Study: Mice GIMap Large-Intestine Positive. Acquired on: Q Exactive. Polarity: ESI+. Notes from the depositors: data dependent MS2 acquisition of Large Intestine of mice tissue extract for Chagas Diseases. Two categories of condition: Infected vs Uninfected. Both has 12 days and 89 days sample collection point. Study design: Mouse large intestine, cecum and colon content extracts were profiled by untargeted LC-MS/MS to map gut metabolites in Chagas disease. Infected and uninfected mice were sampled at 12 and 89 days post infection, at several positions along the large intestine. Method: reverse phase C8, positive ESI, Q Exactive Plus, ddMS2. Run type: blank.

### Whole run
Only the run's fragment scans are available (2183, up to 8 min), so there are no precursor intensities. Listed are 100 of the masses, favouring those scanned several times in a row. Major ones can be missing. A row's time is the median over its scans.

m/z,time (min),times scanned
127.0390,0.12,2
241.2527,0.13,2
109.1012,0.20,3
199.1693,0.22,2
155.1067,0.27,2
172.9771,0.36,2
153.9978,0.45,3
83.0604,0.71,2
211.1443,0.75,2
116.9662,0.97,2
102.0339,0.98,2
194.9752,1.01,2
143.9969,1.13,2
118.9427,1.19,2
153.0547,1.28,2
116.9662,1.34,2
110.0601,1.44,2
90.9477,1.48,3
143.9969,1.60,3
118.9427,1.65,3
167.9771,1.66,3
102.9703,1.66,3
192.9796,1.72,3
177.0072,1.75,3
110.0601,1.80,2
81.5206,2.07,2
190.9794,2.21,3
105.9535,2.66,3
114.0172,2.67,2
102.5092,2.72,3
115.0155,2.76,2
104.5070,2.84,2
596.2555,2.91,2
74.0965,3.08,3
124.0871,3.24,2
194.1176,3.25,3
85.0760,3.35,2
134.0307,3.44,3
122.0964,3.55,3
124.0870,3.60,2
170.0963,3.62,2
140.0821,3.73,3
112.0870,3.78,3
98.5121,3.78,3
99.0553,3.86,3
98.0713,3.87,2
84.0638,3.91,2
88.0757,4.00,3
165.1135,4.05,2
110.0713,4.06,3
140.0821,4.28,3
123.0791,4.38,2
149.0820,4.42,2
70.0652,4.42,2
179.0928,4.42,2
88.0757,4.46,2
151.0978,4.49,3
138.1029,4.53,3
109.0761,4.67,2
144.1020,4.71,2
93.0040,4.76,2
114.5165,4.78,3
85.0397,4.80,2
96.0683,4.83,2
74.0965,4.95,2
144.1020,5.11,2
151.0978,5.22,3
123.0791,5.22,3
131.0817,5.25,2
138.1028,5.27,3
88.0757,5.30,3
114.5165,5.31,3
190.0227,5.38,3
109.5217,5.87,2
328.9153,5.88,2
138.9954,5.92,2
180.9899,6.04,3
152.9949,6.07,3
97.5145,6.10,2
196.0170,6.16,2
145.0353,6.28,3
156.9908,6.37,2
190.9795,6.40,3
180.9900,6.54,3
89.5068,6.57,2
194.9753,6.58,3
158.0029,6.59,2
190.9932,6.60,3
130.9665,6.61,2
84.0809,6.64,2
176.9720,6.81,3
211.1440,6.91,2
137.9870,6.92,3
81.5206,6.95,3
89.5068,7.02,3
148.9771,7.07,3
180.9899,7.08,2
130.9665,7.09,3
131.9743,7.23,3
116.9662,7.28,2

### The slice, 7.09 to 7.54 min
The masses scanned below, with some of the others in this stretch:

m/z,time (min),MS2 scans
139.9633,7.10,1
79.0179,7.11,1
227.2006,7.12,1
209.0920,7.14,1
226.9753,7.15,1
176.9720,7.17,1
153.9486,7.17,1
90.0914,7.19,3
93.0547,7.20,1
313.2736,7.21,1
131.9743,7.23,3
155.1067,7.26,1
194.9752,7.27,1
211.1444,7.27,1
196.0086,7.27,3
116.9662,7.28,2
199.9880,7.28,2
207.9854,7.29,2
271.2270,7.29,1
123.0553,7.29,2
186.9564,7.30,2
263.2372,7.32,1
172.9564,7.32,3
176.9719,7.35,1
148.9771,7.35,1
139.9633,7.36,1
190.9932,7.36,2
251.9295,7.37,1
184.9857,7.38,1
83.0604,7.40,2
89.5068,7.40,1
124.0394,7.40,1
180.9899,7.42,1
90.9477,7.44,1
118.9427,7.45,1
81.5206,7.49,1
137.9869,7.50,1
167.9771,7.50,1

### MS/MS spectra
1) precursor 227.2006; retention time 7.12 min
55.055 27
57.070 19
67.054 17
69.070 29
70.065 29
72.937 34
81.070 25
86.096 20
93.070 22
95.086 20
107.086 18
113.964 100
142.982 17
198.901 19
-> By mass alone: 95.086 C7H11+, 81.070 C6H9+, 69.070 C5H9+, 67.054 C5H7+, 57.070 C4H9+, 55.055 C4H7+.

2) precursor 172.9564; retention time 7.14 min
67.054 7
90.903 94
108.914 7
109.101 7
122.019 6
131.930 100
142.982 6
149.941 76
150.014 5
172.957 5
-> Reads as inorganic or metal-containing ion.

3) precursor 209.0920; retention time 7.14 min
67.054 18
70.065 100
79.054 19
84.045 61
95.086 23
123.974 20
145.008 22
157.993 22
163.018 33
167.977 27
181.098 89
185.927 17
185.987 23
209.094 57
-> Ranked ion formulas (unconfirmed): C10H13N2O3+ 0.25. Precursor loses CO to 181.098. By mass alone: 95.086 C7H11+, 84.045 C4H6NO+, 79.054 C6H7+, 70.065 C4H8N+, 67.054 C5H7+. Possible markers: 84.045 (glutamate or glutamine fragment), 70.065 (proline immonium).

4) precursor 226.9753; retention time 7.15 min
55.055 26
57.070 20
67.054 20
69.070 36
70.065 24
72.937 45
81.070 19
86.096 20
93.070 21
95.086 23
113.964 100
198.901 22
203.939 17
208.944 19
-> Not annotated.

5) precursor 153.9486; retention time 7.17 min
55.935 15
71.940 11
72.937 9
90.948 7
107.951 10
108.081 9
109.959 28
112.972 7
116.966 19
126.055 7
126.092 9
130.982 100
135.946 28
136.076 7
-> Reads as inorganic or metal-containing ion. A better scan would help confirm this.

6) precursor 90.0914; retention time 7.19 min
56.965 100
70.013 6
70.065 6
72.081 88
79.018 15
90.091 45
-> The ion is C4H12NO+.

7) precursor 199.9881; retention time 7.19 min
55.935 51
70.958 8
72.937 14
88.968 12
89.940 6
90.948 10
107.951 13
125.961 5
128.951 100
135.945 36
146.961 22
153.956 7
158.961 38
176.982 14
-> Reads as inorganic or metal-containing ion.

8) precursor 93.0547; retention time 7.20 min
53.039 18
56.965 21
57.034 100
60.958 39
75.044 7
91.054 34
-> [M+H]+ of C3H8O3; a weak lead is Glycerol, OCC(O)CO or something close to it.

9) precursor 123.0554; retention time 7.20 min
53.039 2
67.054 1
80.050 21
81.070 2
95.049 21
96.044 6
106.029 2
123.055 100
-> The ion is C6H7N2O+. Likely class: Pyridines and derivatives.
Peak assignments: 123.055 C6H7N2O+ (precursor); 106.029 C6H4NO+ (loss of NH3); 96.044 C5H6NO+ (loss of HCN); 80.050 C5H6N+ (loss of HNCO); 67.054 C5H7+ (loss of CN2O); 53.039 C4H5+ (loss of C2H2N2O)

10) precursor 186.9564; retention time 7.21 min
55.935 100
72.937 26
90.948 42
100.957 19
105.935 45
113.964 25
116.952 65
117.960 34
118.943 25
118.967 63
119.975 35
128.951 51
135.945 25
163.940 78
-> Reads as inorganic or metal-containing ion.

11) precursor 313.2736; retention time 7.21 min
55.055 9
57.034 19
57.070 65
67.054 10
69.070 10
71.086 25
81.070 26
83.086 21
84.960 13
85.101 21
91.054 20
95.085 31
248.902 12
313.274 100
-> Probably MG 16:0, C19H38O4, as [M+H-H2O]+.
Peak assignments: 313.274 C19H37O3+ (precursor); 95.085 C7H11+; 91.054 C7H7+; 85.101 C6H13+; 83.086 C6H11+; 81.070 C6H9+; 71.086 C5H11+; 69.070 C5H9+; 67.054 C5H7+; 57.070 C4H9+; 57.034 C3H5O+; 55.055 C4H7+

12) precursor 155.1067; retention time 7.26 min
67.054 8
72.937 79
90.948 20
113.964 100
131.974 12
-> Likely formula C9H14O2 ([M+H]+, ion C9H15O2+). Much of the strong signal is not assigned to this ion.

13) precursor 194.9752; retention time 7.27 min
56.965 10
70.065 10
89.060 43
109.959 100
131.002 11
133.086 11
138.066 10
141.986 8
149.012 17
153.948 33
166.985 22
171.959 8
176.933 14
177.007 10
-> No confident match or formula.

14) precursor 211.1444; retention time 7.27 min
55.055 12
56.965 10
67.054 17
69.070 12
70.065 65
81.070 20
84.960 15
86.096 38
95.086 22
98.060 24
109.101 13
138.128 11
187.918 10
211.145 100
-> [M+H]+ of C11H18N2O2; probably Cyclo(proline-leucine), CC(C)CC1NC(=O)C2CCCN2C1=O or a near isomer. Likely class: Carboxylic acids and derivatives.
Candidates for C11H18N2O2 [M+H]+, with the chance of each: 0.48 Cyclo(proline-leucine), CC(C)CC1NC(=O)C2CCCN2C1=O; 0.52 something else
Peak assignments: 211.145 C11H19N2O2+ (precursor); 138.128 C9H16N+ (loss of C2H3NO2); 109.101 C8H13+ (loss of C3H6N2O2); 98.060 C5H8NO+ (loss of C6H11NO); 95.086 C7H11+ (loss of C4H8N2O2); 86.096 C5H12N+ (loss of C6H7NO2); 81.070 C6H9+ (loss of C5H10N2O2); 70.065 C4H8N+ (loss of C7H11NO2); 69.070 C5H9+ (loss of C6H10N2O2); 67.054 C5H7+ (loss of C6H12N2O2); 55.055 C4H7+ (loss of C7H12N2O2)

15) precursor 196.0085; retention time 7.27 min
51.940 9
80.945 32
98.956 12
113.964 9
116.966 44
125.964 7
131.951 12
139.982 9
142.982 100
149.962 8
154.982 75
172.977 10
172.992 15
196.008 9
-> Reads as inorganic or metal-containing ion.

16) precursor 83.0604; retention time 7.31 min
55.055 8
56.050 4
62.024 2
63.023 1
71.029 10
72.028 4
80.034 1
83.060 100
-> Likely formula C4H6N2 ([M+H]+, ion C4H7N2+).

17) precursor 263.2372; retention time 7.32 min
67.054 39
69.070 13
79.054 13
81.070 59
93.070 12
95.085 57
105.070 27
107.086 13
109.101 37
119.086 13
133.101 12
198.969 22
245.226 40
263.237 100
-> The ion is C18H31O+. Likely class: Fatty Acyls.
Peak assignments: 263.237 C18H31O+ (precursor); 245.226 C18H29+ (loss of H2O); 133.101 C10H13+ (loss of C8H18O); 119.086 C9H11+ (loss of C9H20O); 109.101 C8H13+ (loss of C10H18O); 107.086 C8H11+ (loss of C10H20O); 105.070 C8H9+ (loss of C10H22O); 95.085 C7H11+ (loss of C11H20O); 93.070 C7H9+ (loss of C11H22O); 81.070 C6H9+ (loss of C12H22O); 79.054 C6H7+ (loss of C12H24O); 69.070 C5H9+ (loss of C13H22O); 67.054 C5H7+ (loss of C13H24O)

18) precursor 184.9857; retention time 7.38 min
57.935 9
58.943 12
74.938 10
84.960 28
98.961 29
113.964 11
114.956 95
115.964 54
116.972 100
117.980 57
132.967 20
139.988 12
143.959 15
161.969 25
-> Reads as inorganic or metal-containing ion.

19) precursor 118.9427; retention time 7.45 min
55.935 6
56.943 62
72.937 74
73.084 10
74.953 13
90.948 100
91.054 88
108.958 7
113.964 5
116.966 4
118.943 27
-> Reads as inorganic or metal-containing ion.

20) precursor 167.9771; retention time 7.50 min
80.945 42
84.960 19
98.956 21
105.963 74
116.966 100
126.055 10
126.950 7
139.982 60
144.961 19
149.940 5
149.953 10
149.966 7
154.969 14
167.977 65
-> Reads as inorganic or metal-containing ion.

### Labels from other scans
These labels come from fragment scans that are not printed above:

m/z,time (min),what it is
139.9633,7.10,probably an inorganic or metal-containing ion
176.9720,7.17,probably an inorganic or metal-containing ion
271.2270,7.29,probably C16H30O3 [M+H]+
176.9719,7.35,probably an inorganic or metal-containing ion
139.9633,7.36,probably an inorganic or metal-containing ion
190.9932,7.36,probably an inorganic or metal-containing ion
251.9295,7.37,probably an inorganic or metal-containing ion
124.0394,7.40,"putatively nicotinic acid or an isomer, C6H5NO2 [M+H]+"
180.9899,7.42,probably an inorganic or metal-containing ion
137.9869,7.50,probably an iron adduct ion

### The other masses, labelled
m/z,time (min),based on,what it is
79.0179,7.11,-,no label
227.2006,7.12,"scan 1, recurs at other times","no label (perhaps background, or a peak's tail)"
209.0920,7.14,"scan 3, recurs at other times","no label (perhaps background, or a peak's tail)"
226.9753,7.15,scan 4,no label
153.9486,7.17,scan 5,probably an inorganic or metal-containing ion
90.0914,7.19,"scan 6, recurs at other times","probably C4H12NO+ (perhaps background, or a peak's tail)"
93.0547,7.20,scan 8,"tentatively Glycerol or an isomer, C3H8O3 [M+H]+"
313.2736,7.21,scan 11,"likely MG 16:0, C19H38O4 [M+H-H2O]+"
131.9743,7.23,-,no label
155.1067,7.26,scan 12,probably C9H14O2 [M+H]+ (the spectrum may be mixed)
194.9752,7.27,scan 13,no label
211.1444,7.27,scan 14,"likely Cyclo(proline-leucine) or an isomer, C11H18N2O2 [M+H]+"
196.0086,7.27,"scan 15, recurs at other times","probably an inorganic or metal-containing ion (perhaps background, or a peak's tail)"
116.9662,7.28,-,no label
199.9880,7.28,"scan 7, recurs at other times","probably an inorganic or metal-containing ion (perhaps background, or a peak's tail)"
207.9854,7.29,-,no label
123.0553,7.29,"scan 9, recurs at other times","C6H7N2O+ (perhaps background, or a peak's tail)"
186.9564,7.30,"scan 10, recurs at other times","probably an inorganic or metal-containing ion (perhaps background, or a peak's tail)"
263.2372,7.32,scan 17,C18H31O+
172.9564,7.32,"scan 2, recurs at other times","probably an inorganic or metal-containing ion (perhaps background, or a peak's tail)"
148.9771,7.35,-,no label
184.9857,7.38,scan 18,probably an inorganic or metal-containing ion
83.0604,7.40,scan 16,probably C4H6N2 [M+H]+
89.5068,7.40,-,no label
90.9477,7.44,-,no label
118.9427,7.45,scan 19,probably an inorganic or metal-containing ion
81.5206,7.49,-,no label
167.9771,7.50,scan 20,probably an inorganic or metal-containing ion